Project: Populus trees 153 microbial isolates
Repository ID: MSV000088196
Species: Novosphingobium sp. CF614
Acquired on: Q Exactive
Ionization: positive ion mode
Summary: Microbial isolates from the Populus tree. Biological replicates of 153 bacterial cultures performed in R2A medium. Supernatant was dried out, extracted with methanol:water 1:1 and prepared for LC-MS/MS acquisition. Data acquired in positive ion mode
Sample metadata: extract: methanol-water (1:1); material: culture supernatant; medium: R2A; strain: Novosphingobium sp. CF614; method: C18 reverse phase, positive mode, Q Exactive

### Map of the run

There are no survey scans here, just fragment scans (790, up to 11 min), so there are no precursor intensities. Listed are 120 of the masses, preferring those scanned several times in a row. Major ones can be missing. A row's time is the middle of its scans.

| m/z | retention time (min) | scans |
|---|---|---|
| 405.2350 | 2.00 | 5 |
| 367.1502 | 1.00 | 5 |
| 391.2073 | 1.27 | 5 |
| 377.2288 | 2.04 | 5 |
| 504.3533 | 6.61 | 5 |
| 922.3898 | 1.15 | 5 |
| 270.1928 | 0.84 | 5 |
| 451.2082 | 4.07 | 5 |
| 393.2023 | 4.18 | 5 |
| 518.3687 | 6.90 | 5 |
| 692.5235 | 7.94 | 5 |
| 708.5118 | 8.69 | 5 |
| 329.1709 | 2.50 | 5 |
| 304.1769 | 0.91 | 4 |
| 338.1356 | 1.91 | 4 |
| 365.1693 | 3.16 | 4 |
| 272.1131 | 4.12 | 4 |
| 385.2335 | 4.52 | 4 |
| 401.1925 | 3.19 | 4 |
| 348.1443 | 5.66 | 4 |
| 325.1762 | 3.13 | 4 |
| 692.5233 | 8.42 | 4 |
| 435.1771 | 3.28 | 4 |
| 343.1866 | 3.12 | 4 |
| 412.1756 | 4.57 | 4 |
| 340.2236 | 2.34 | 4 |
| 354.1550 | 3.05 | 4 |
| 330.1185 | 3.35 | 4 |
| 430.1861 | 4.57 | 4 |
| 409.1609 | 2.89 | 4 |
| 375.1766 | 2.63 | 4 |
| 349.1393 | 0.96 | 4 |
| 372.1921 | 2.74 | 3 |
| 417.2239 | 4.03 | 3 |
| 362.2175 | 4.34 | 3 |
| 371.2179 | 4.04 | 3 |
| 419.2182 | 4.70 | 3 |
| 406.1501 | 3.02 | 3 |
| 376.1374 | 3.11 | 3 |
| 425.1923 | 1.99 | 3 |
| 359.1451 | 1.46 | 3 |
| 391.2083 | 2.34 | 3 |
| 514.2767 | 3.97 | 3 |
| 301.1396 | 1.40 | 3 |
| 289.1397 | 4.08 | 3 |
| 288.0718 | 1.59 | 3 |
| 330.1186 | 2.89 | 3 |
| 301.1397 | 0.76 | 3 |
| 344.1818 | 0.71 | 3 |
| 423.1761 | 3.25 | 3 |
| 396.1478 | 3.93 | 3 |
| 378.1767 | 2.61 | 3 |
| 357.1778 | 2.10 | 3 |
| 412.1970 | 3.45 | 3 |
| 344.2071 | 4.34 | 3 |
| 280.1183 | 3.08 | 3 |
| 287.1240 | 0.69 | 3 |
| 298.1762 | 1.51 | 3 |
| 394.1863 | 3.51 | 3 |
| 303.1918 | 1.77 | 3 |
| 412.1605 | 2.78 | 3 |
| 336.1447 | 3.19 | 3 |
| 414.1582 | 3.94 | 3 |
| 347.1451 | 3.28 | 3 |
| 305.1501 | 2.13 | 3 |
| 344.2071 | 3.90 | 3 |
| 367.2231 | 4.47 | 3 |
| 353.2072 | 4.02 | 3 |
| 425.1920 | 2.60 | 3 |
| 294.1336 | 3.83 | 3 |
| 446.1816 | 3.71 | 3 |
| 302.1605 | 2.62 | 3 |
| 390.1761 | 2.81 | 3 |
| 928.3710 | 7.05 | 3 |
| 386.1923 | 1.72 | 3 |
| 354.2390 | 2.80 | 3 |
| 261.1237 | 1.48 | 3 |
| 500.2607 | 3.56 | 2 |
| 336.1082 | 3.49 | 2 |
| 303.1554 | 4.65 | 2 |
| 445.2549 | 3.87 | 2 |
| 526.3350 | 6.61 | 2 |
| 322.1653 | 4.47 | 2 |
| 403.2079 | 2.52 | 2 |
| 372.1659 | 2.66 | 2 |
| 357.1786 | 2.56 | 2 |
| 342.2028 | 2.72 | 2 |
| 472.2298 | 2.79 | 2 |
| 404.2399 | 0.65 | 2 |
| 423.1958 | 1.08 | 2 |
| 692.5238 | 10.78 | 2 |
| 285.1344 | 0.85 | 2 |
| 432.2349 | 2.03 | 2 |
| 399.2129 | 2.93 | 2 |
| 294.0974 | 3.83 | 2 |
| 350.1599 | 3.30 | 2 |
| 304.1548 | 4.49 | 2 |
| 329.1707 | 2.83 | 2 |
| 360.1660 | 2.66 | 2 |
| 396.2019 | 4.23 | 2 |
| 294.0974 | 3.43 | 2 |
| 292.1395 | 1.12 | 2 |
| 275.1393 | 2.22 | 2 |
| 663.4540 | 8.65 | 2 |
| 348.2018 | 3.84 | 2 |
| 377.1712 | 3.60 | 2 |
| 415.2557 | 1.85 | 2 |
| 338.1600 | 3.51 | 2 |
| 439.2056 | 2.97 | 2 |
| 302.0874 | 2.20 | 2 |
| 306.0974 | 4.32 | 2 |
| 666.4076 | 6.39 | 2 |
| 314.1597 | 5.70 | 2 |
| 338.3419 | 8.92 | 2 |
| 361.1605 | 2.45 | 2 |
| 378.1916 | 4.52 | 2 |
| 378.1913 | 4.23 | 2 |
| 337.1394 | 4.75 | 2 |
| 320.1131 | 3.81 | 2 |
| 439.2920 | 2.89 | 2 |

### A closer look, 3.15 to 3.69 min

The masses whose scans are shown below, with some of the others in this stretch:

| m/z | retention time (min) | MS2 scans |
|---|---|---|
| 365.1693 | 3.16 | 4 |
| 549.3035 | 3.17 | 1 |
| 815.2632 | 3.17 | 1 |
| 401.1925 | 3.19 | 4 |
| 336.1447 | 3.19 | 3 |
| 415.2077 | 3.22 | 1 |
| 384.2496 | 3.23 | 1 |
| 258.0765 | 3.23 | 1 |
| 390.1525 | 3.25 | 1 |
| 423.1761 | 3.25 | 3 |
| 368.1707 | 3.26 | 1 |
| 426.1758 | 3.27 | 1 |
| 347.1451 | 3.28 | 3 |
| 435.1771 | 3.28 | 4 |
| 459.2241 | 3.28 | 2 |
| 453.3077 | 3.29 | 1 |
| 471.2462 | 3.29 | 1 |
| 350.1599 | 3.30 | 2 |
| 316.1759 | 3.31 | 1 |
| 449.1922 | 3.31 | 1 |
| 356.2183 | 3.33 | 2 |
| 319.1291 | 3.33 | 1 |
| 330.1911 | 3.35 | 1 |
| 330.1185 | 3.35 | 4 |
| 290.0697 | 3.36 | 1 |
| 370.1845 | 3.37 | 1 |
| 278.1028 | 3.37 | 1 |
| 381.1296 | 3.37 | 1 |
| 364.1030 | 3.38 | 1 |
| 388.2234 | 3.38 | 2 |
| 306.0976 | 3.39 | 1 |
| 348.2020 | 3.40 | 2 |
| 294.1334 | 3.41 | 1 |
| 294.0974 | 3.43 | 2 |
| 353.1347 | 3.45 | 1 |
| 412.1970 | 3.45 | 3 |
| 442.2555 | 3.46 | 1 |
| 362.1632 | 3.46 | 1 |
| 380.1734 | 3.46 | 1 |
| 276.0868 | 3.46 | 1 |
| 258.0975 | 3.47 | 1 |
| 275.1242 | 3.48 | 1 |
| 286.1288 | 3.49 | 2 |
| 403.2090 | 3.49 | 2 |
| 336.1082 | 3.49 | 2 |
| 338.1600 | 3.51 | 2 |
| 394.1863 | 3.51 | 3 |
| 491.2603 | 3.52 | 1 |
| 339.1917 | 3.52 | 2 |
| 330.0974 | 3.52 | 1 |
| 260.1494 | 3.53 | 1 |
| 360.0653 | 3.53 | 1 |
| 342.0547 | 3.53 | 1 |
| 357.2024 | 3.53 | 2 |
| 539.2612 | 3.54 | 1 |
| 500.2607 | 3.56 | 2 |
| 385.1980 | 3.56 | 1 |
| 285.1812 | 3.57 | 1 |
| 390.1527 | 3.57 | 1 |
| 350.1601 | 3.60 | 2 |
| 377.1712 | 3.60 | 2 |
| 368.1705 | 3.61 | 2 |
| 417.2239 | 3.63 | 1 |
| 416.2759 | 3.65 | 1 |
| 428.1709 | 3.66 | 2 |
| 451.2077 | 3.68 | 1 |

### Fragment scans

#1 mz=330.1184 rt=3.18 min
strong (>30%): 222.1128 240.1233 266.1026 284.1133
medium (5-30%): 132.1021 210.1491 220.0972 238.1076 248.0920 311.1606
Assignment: Composition C14H20NO8+; not identified further. Likely class: Carboxylic acids and derivatives.
Peak assignments: 284.1133 C13H18NO6+ | 266.1026 C13H16NO5+ | 248.0920 C13H14NO4+ | 240.1233 C12H18NO4+ | 238.1076 C12H16NO4+ | 222.1128 C12H16NO3+ | 220.0972 C12H14NO3+ | 132.1021 C6H14NO2+

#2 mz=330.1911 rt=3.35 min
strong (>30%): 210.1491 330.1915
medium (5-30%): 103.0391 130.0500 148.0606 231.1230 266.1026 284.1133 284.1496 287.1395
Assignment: Composition C16H28NO6+; not identified further.
Peak assignments: 330.1915 C16H28NO6+ precursor | 284.1496 C14H22NO5+ | 231.1230 C11H19O5+ | 210.1491 C12H20NO2+ | 148.0606 C5H10NO4+ | 130.0500 C5H8NO3+ | 103.0391 C4H7O3+

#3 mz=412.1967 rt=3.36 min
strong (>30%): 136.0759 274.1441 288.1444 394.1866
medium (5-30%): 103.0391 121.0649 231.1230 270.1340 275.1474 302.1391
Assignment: Composition C20H30NO8+; not identified further. Likely class: Carboxylic acids and derivatives.
Peak assignments: 394.1866 C20H28NO7+ | 302.1391 C17H20NO4+ | 288.1444 C13H22NO6+ | 274.1441 C16H20NO3+ | 270.1340 C13H20NO5+ | 231.1230 C11H19O5+ | 136.0759 C8H10NO+ | 121.0649 C8H9O+ | 103.0391 C4H7O3+

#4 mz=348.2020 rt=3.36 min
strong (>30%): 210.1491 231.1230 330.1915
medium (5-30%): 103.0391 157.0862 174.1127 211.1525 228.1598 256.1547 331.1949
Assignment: Likely formula C16H29NO7 ([M+H]+, ion C16H30NO7+). Likely class: Carboxylic acids and derivatives.
Peak assignments: 330.1915 C16H28NO6+ | 256.1547 C13H22NO4+ | 231.1230 C11H19O5+ | 228.1598 C12H22NO3+ | 210.1491 C12H20NO2+ | 174.1127 C8H16NO3+ | 157.0862 C8H13O3+ | 103.0391 C4H7O3+

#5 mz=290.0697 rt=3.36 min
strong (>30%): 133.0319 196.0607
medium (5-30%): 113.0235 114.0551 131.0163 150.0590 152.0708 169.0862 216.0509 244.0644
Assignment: Likely formula C11H15NO6S ([M+H]+, ion C11H16NO6S+). Likely class: Carboxylic acids and derivatives.
Peak assignments: 244.0644 C10H14NO4S+ | 216.0509 C8H10NO6+ | 196.0607 C9H10NO4+ | 169.0862 C9H13O3+ | 152.0708 C8H10NO2+ | 150.0590 C5H12NO2S+ | 133.0319 C5H9O2S+ | 131.0163 C5H7O2S+ | 114.0551 C5H8NO2+ | 113.0235 C5H5O3+

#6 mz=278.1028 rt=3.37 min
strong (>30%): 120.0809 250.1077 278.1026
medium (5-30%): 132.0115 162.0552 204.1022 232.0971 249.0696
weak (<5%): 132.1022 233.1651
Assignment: Composition C14H16NO5+; not identified further. Likely class: Carboxylic acids and derivatives.
Peak assignments: 278.1026 C14H16NO5+ precursor | 250.1077 C13H16NO4+ | 232.0971 C13H14NO3+ | 204.1022 C12H14NO2+ | 162.0552 C9H8NO2+ | 120.0809 C8H10N+

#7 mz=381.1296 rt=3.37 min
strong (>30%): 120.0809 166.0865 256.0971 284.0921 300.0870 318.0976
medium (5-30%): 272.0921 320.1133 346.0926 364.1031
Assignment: Composition C17H21N2O8+; not identified further. Likely class: Carboxylic acids and derivatives.
Peak assignments: 364.1031 C17H18NO8+ | 346.0926 C17H16NO7+ | 320.1133 C16H18NO6+ | 318.0976 C16H16NO6+ | 300.0870 C16H14NO5+ | 284.0921 C16H14NO4+ | 272.0921 C15H14NO4+ | 256.0971 C15H14NO3+ | 166.0865 C9H12NO2+ | 120.0809 C8H10N+

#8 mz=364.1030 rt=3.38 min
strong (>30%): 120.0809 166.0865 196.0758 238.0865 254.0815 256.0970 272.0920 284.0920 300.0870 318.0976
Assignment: Composition C17H18NO8+; not identified further. Likely class: Carboxylic acids and derivatives.
Peak assignments: 318.0976 C16H16NO6+ | 300.0870 C16H14NO5+ | 284.0920 C16H14NO4+ | 272.0920 C15H14NO4+ | 256.0970 C15H14NO3+ | 254.0815 C15H12NO3+ | 238.0865 C15H12NO2+ | 196.0758 C13H10NO+ | 166.0865 C9H12NO2+ | 120.0809 C8H10N+

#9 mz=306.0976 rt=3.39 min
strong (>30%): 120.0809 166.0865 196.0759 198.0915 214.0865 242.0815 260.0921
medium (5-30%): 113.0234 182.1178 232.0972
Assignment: Likely formula C15H15NO6 ([M+H]+, ion C15H16NO6+). Likely class: Carboxylic acids and derivatives.
Peak assignments: 260.0921 C14H14NO4+ | 242.0815 C14H12NO3+ | 232.0972 C13H14NO3+ | 214.0865 C13H12NO2+ | 198.0915 C13H12NO+ | 196.0759 C13H10NO+ | 166.0865 C9H12NO2+ | 120.0809 C8H10N+ | 113.0234 C5H5O3+

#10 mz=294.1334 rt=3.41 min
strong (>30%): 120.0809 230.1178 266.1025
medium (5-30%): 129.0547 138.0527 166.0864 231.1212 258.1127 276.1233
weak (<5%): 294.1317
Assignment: Likely formula C15H19NO5 ([M+H]+, ion C15H20NO5+). Likely class: Carboxylic acids and derivatives.
Peak assignments: 294.1317 C15H20NO5+ precursor | 276.1233 C15H18NO4+ | 266.1025 C13H16NO5+ | 258.1127 C15H16NO3+ | 230.1178 C14H16NO2+ | 166.0864 C9H12NO2+ | 129.0547 C6H9O3+ | 120.0809 C8H10N+

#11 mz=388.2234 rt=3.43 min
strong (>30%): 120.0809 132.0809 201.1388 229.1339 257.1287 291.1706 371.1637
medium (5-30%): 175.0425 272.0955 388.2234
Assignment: Likely formula C21H29N3O4 ([M+H]+, ion C21H30N3O4+).
Peak assignments: 388.2234 C21H30N3O4+ precursor | 291.1706 C16H23N2O3+ | 257.1287 C15H17N2O2+ | 229.1339 C14H17N2O+ | 201.1388 C13H17N2+ | 132.0809 C9H10N+ | 120.0809 C8H10N+

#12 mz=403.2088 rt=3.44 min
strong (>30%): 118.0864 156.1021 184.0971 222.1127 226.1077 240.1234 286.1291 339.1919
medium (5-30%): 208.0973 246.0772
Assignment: Mass differences fit CH2O2 + H2O to 339.1919. Tentative formulas, best first: C18H31N2O8+, score 0.56. Top candidate: [M+H]+ of C18H30N2O8. Under C18H31N2O8+: assigned product ions: 339.1919 C17H27N2O5+, 286.1291 C13H20NO6+, 240.1234 C12H18NO4+, 226.1077 C11H16NO4+, 222.1127 C12H16NO3+, 208.0973 C11H14NO3+, 184.0971 C9H14NO3+, 156.1021 C8H14NO2+, 118.0864 C5H12NO2+. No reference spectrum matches.

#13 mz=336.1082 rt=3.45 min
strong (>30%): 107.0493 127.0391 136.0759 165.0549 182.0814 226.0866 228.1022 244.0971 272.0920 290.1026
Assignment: Composition C16H18NO7+; not identified further. Likely class: Carboxylic acids and derivatives.
Peak assignments: 290.1026 C15H16NO5+ | 272.0920 C15H14NO4+ | 244.0971 C14H14NO3+ | 228.1022 C14H14NO2+ | 226.0866 C14H12NO2+ | 182.0814 C9H12NO3+ | 165.0549 C9H9O3+ | 136.0759 C8H10NO+ | 127.0391 C6H7O3+ | 107.0493 C7H7O+

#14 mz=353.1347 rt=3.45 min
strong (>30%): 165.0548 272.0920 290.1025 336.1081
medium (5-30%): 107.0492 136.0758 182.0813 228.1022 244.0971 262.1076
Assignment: Best ion formula, uncertain: C16H21N2O7+. Likely class: Carboxylic acids and derivatives.
Peak assignments: 336.1081 C16H18NO7+ | 290.1025 C15H16NO5+ | 272.0920 C15H14NO4+ | 262.1076 C14H16NO4+ | 244.0971 C14H14NO3+ | 228.1022 C14H14NO2+ | 182.0813 C9H12NO3+ | 165.0548 C9H9O3+ | 136.0758 C8H10NO+ | 107.0492 C7H7O+

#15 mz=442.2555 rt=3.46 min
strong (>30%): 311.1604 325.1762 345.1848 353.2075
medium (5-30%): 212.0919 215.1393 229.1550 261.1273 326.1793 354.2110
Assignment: Best ion formula, uncertain: C21H36N3O7+.
Peak assignments: 353.2075 C18H29N2O5+ | 325.1762 C16H25N2O5+ | 311.1604 C15H23N2O5+ | 229.1550 C11H21N2O3+ | 215.1393 C10H19N2O3+ | 212.0919 C10H14NO4+

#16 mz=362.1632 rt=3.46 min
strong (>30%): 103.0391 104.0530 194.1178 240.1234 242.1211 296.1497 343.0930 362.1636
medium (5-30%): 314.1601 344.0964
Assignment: Composition C16H28NO6S+; not identified further. This ion alone may not settle the call.
Peak assignments: 362.1636 C16H28NO6S+ precursor | 314.1601 C15H24NO6+ | 296.1497 C15H22NO5+ | 242.1211 C12H20NO2S+ | 240.1234 C12H18NO4+ | 194.1178 C11H16NO2+ | 104.0530 C4H10NS+ | 103.0391 C4H7O3+

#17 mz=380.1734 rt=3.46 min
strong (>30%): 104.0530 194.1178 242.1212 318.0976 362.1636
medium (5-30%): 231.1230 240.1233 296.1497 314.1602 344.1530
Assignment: Likely formula C16H29NO7S ([M+H]+, ion C16H30NO7S+). Likely class: Carboxylic acids and derivatives.
Peak assignments: 362.1636 C16H28NO6S+ | 344.1530 C16H26NO5S+ | 314.1602 C15H24NO6+ | 296.1497 C15H22NO5+ | 242.1212 C12H20NO2S+ | 240.1233 C12H18NO4+ | 231.1230 C11H19O5+ | 194.1178 C11H16NO2+ | 104.0530 C4H10NS+

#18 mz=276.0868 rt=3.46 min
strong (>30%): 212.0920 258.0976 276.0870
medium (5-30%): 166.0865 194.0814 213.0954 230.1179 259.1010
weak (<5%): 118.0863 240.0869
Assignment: Composition C14H14NO5+; not identified further. This ion alone may not settle the call.

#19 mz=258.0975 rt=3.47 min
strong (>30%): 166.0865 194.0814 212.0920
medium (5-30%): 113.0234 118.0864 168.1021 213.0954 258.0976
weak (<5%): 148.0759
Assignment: Composition C11H16NO6+; not identified further. Likely class: Carboxylic acids and derivatives.
Peak assignments: 258.0976 C11H16NO6+ precursor | 212.0920 C10H14NO4+ | 194.0814 C10H12NO3+ | 168.1021 C9H14NO2+ | 166.0865 C9H12NO2+ | 118.0864 C5H12NO2+ | 113.0234 C5H5O3+

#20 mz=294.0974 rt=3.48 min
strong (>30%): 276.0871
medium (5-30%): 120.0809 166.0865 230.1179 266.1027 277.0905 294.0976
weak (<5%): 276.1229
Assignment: Likely formula C14H15NO6 ([M+H]+, ion C14H16NO6+).
Peak assignments: 294.0976 C14H16NO6+ precursor | 276.0871 C14H14NO5+ | 266.1027 C13H16NO5+ | 166.0865 C9H12NO2+ | 120.0809 C8H10N+

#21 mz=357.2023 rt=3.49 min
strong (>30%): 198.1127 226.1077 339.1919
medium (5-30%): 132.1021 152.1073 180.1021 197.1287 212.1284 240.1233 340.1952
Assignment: Likely formula C17H28N2O6 ([M+H]+, ion C17H29N2O6+). Likely class: Carboxylic acids and derivatives.
Peak assignments: 339.1919 C17H27N2O5+ | 240.1233 C12H18NO4+ | 226.1077 C11H16NO4+ | 212.1284 C11H18NO3+ | 198.1127 C10H16NO3+ | 197.1287 C10H17N2O2+ | 180.1021 C10H14NO2+ | 152.1073 C9H14NO+ | 132.1021 C6H14NO2+

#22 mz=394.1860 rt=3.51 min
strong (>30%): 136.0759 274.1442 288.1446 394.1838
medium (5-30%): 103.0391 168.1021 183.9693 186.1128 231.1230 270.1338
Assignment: Best ion formula, uncertain: C20H28NO7+.
Peak assignments: 394.1838 C20H28NO7+ precursor | 288.1446 C13H22NO6+ | 274.1442 C16H20NO3+ | 270.1338 C13H20NO5+ | 231.1230 C11H19O5+ | 186.1128 C9H16NO3+ | 168.1021 C9H14NO2+ | 136.0759 C8H10NO+ | 103.0391 C4H7O3+

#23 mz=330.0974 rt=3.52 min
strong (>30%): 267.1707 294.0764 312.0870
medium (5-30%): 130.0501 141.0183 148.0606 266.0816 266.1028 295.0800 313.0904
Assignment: Likely formula C17H15NO6 ([M+H]+, ion C17H16NO6+).
Peak assignments: 312.0870 C17H14NO5+ | 294.0764 C17H12NO4+ | 266.0816 C16H12NO3+ | 148.0606 C5H10NO4+ | 141.0183 C6H5O4+ | 130.0501 C5H8NO3+

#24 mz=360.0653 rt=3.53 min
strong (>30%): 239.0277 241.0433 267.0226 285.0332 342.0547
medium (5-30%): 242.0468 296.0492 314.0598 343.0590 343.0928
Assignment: Likely Indolokine A8, O=C(O)CNC(=O)C1=NC(C(=O)O)=C(c2c[nH]c3ccccc23)SC1 (C16H13N3O5S, [M+H]+). Likely class: Carboxylic acids and derivatives.
Peak assignments: 342.0547 C16H12N3O4S+ | 314.0598 C15H12N3O3S+ | 296.0492 C15H10N3O2S+ | 285.0332 C14H9N2O3S+ (*C(=O)C1=NC(C(=O)O)=C(c2c[nH]c3ccccc23)SC1) | 241.0433 C13H9N2OS+ | 239.0277 C13H7N2OS+
Candidates for C16H13N3O5S [M+H]+, with the chance of each: Indolokine A8, O=C(O)CNC(=O)C1=NC(C(=O)O)=C(c2c[nH]c3ccccc23)SC1 73% | other 27%

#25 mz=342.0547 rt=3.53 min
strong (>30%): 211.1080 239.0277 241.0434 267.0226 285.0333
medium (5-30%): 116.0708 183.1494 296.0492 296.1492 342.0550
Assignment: Comes out with scan 24, and the two masses fit one molecule, C16H13N3O5S, as [M+H]+ there and [M+H-H2O]+ here. That would make the ion C16H12N3O4S+.
Peak assignments: 342.0550 C16H12N3O4S+ precursor | 296.0492 C15H10N3O2S+ | 285.0333 C14H9N2O3S+ | 241.0434 C13H9N2OS+ | 239.0277 C13H7N2OS+
Candidates for C16H13N3O5S [M+H-H2O]+, with the chance of each: Indolokine A8, O=C(O)CNC(=O)C1=NC(C(=O)O)=C(c2c[nH]c3ccccc23)SC1 14% | other 86%

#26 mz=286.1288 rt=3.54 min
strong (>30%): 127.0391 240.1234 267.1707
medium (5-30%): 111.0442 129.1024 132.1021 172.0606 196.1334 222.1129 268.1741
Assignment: Likely formula C13H19NO6 ([M+H]+, ion C13H20NO6+). Likely class: Carboxylic acids and derivatives.
Peak assignments: 240.1234 C12H18NO4+ | 222.1129 C12H16NO3+ | 196.1334 C11H18NO2+ | 172.0606 C7H10NO4+ | 132.1021 C6H14NO2+ | 127.0391 C6H7O3+ | 111.0442 C6H7O2+

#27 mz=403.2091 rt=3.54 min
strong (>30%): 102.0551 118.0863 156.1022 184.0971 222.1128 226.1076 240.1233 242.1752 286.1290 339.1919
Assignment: By mass alone: 156.1022 C8H14NO2+, 118.0863 C5H12NO2+, 102.0551 C4H8NO2+. Tentative formulas, best first: C18H31N2O8+, score 0.41. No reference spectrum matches.

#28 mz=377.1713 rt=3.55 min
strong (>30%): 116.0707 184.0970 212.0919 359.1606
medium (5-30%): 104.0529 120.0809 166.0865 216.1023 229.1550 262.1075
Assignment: Likely formula C19H24N2O6 ([M+H]+, ion C19H25N2O6+). Likely class: Carboxylic acids and derivatives.
Peak assignments: 359.1606 C19H23N2O5+ | 262.1075 C14H16NO4+ | 229.1550 C11H21N2O3+ | 216.1023 C13H14NO2+ | 212.0919 C10H14NO4+ | 184.0970 C9H14NO3+ | 166.0865 C9H12NO2+ | 120.0809 C8H10N+ | 116.0707 C5H10NO2+

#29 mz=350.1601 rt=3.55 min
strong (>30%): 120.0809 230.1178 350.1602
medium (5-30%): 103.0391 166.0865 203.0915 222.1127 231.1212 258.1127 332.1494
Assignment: Composition C18H24NO6+; not identified further. Likely class: Carboxylic acids and derivatives.
Peak assignments: 350.1602 C18H24NO6+ precursor | 332.1494 C18H22NO5+ | 258.1127 C15H16NO3+ | 230.1178 C14H16NO2+ | 222.1127 C12H16NO3+ | 203.0915 C9H15O5+ | 166.0865 C9H12NO2+ | 120.0809 C8H10N+ | 103.0391 C4H7O3+

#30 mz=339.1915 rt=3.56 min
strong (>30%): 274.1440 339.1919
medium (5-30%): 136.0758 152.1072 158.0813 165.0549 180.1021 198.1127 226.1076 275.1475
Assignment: Comes out with scan 21, and together they fit one molecule, C17H28N2O6, as [M+H]+ there and [M+H-H2O]+ here. Without that clue: By mass alone: 158.0813 C7H12NO3+, 152.1072 C9H14NO+, 136.0758 C8H10NO+. Commonly read as 136.0758 (tyrosine immonium), though other structures fit. No confident formula. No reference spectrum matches.

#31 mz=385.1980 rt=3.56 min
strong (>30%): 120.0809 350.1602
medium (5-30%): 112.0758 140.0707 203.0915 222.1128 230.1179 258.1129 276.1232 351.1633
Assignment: Mass differences fit H2O + NH3 to 350.1602. By mass alone: 140.0707 C7H10NO2+, 120.0809 C8H10N+, 112.0758 C6H10NO+. Commonly read as 120.0809 (phenylalanine immonium), though other structures fit. No confident formula. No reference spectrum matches.

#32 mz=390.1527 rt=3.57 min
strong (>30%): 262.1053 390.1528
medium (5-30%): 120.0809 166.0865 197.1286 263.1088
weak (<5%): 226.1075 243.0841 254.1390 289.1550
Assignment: Likely formula C18H25NO7 ([M+Na]+, ion C18H25NNaO7+). Likely class: Carboxylic acids and derivatives. This ion alone may not settle the call.
Peak assignments: 390.1528 C18H25NNaO7+ precursor | 262.1053 C12H17NNaO4+ | 254.1390 C13H20NO4+ | 243.0841 C9H16NaO6+ | 226.1075 C11H16NO4+ | 166.0865 C9H12NO2+ | 120.0809 C8H10N+

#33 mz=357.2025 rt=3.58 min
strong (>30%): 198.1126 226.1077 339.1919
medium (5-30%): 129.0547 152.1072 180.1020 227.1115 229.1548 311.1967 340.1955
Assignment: Likely formula C17H28N2O6 ([M+H]+, ion C17H29N2O6+). Likely class: Carboxylic acids and derivatives.
Peak assignments: 339.1919 C17H27N2O5+ | 311.1967 C16H27N2O4+ | 229.1548 C11H21N2O3+ | 226.1077 C11H16NO4+ | 198.1126 C10H16NO3+ | 180.1020 C10H14NO2+ | 152.1072 C9H14NO+ | 129.0547 C6H9O3+

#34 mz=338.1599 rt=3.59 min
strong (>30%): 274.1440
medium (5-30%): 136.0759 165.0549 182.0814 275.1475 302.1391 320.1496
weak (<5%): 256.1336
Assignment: Likely formula C17H23NO6 ([M+H]+, ion C17H24NO6+). Likely class: Carboxylic acids and derivatives.
Peak assignments: 320.1496 C17H22NO5+ | 302.1391 C17H20NO4+ | 274.1440 C16H20NO3+ | 182.0814 C9H12NO3+ | 165.0549 C9H9O3+ | 136.0759 C8H10NO+

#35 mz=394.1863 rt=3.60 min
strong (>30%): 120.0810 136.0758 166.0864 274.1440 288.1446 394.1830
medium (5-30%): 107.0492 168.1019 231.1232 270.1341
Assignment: Best ion formula, uncertain: C20H28NO7+.
Peak assignments: 394.1830 C20H28NO7+ precursor | 288.1446 C13H22NO6+ | 274.1440 C16H20NO3+ | 270.1341 C13H20NO5+ | 231.1232 C11H19O5+ | 168.1019 C9H14NO2+ | 166.0864 C9H12NO2+ | 136.0758 C8H10NO+ | 120.0810 C8H10N+ | 107.0492 C7H7O+

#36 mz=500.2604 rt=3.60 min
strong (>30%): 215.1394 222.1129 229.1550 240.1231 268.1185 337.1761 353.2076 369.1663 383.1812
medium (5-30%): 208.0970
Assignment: Tentative formulas, best first: C23H38N3O9+, score 0.37. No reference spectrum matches.

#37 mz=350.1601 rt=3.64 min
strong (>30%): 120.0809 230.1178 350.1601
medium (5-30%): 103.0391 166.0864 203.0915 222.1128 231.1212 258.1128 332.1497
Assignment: Composition C18H24NO6+; not identified further. Likely class: Carboxylic acids and derivatives.
Peak assignments: 350.1601 C18H24NO6+ precursor | 332.1497 C18H22NO5+ | 258.1128 C15H16NO3+ | 230.1178 C14H16NO2+ | 222.1128 C12H16NO3+ | 203.0915 C9H15O5+ | 166.0864 C9H12NO2+ | 120.0809 C8H10N+ | 103.0391 C4H7O3+

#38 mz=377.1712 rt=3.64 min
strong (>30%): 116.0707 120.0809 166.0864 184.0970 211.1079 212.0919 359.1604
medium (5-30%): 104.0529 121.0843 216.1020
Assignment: Likely formula C19H24N2O6 ([M+H]+, ion C19H25N2O6+). Likely class: Carboxylic acids and derivatives.
Peak assignments: 359.1604 C19H23N2O5+ | 216.1020 C13H14NO2+ | 212.0919 C10H14NO4+ | 211.1079 C10H15N2O3+ | 184.0970 C9H14NO3+ | 166.0864 C9H12NO2+ | 120.0809 C8H10N+ | 116.0707 C5H10NO2+

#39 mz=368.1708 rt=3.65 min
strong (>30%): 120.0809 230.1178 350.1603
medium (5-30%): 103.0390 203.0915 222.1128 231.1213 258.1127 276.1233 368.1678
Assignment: Appears at about the same time as scan 32, and the two masses fit one molecule, C18H25NO7, as [M+Na]+ there and [M+H]+ here. So this ion is probably C18H26NO7+.
Peak assignments: 368.1678 C18H26NO7+ precursor | 350.1603 C18H24NO6+ | 276.1233 C15H18NO4+ | 258.1127 C15H16NO3+ | 230.1178 C14H16NO2+ | 222.1128 C12H16NO3+ | 203.0915 C9H15O5+ | 120.0809 C8H10N+ | 103.0390 C4H7O3+

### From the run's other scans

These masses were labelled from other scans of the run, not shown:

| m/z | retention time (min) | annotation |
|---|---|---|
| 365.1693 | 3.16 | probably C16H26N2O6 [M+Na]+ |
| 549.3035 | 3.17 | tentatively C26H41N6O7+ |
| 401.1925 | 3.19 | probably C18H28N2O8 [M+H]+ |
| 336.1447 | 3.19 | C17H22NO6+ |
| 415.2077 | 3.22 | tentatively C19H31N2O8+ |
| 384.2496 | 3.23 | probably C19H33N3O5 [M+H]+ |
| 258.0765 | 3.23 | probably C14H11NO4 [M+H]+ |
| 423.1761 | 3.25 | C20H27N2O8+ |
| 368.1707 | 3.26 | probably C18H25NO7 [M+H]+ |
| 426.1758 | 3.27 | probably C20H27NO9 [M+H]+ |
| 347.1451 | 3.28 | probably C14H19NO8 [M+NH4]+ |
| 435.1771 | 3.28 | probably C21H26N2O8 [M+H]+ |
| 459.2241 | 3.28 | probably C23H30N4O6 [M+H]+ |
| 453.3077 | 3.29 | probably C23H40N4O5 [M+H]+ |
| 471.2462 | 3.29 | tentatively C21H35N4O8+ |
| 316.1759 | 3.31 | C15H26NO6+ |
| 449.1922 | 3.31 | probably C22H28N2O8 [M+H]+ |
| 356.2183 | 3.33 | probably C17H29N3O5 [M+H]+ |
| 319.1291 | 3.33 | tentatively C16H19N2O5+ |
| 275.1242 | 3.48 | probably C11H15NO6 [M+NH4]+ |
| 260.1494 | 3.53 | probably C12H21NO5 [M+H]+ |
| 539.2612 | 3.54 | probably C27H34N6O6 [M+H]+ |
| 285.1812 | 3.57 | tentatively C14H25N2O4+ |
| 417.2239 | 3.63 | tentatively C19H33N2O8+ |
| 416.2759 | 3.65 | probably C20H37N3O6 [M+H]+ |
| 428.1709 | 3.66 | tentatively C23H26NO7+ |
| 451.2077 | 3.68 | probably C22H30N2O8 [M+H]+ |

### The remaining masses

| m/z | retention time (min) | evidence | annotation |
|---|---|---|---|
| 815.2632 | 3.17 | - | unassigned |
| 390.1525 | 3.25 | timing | probably [M+Na]+ of the molecule that gives 368.1707 (C18H25NO7) |
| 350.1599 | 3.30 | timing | probably [M+H-H2O]+ of the molecule that gives 368.1707 (C18H25NO7) |
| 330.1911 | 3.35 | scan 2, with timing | probably [M+H-H2O]+ of the molecule that gives 348.2020 (C16H29NO7) |
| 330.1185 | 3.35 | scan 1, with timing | probably [M+H]+ of the molecule that gives 347.1451 (C14H19NO8) |
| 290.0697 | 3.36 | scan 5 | probably C11H15NO6S [M+H]+ |
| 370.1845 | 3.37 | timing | probably [M+Na]+ of the molecule that gives 348.2020 (C16H29NO7) |
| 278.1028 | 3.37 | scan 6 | C14H16NO5+ |
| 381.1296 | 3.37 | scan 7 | C17H21N2O8+ |
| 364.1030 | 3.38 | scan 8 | C17H18NO8+ |
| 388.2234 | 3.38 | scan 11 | probably C21H29N3O4 [M+H]+ |
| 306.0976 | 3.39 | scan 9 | probably C15H15NO6 [M+H]+ |
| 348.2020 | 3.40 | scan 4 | probably C16H29NO7 [M+H]+ |
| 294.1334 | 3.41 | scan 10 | probably C15H19NO5 [M+H]+ |
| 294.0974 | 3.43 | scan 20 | probably C14H15NO6 [M+H]+ |
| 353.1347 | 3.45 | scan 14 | tentatively C16H21N2O7+ |
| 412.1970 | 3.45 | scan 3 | C20H30NO8+ |
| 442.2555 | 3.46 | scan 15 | tentatively C21H36N3O7+ |
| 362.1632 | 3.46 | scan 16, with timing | probably [M+H-H2O]+ of the molecule that gives 380.1734 (C16H29NO7S) |
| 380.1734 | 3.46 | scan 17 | probably C16H29NO7S [M+H]+ |
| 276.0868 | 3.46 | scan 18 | probably C14H14NO5+ |
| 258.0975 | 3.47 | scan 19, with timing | probably [M+H]+ of the molecule that gives 275.1242 (C11H15NO6) |
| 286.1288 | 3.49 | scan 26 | probably C13H19NO6 [M+H]+ |
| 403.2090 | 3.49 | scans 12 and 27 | unassigned |
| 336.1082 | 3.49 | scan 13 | C16H18NO7+ |
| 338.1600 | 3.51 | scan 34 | probably C17H23NO6 [M+H]+ |
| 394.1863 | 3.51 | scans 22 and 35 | tentatively C20H28NO7+ |
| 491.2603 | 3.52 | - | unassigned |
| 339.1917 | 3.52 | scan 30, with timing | probably [M+H-H2O]+ of the molecule that gives 357.2024 (C17H28N2O6) |
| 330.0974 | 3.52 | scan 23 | probably C17H15NO6 [M+H]+ |
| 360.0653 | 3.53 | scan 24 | likely Indolokine A8, C16H13N3O5S [M+H]+ |
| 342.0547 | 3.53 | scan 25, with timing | probably [M+H-H2O]+ of the molecule that gives 360.0653 (likely Indolokine A8) |
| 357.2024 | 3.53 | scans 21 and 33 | probably C17H28N2O6 [M+H]+ |
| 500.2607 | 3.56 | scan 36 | unassigned |
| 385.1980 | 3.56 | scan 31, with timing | probably [M+NH4]+ of the molecule that gives 368.1705 (C18H25NO7) |
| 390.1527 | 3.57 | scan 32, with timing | probably [M+Na]+ of the molecule that gives 368.1705 (C18H25NO7) |
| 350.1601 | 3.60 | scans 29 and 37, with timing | probably [M+H-H2O]+ of the molecule that gives 368.1705 (C18H25NO7) |
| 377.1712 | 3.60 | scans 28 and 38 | probably C19H24N2O6 [M+H]+ |
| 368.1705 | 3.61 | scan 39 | probably C18H25NO7 [M+H]+ |

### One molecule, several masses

- At 3.26 min, 3 masses probably come from one molecule, C18H25NO7: 368.1707 [M+H]+, 390.1525 [M+Na]+ and 350.1599 [M+H-H2O]+.
- At 3.28 min, 2 masses probably come from one molecule, C14H19NO8: 347.1451 [M+NH4]+ and 330.1185 [M+H]+.
- At 3.40 min, 3 masses probably come from one molecule, C16H29NO7: 348.2020 [M+H]+, 370.1845 [M+Na]+ and 330.1911 [M+H-H2O]+.
- At 3.46 min, 2 masses probably come from one molecule, C16H29NO7S: 380.1734 [M+H]+ and 362.1632 [M+H-H2O]+.
- At 3.48 min, 2 masses probably come from one molecule, C11H15NO6: 275.1242 [M+NH4]+ and 258.0975 [M+H]+.
- At 3.53 min, 2 masses probably come from one molecule, likely Indolokine A8 (C16H13N3O5S): 360.0653 [M+H]+ and 342.0547 [M+H-H2O]+.
- At 3.53 min, 2 masses probably come from one molecule, C17H28N2O6: 357.2024 [M+H]+ and 339.1917 [M+H-H2O]+.
- At 3.61 min, 4 masses probably come from one molecule, C18H25NO7: 368.1705 [M+H]+, 390.1527 [M+Na]+, 385.1980 [M+NH4]+ and 350.1601 [M+H-H2O]+.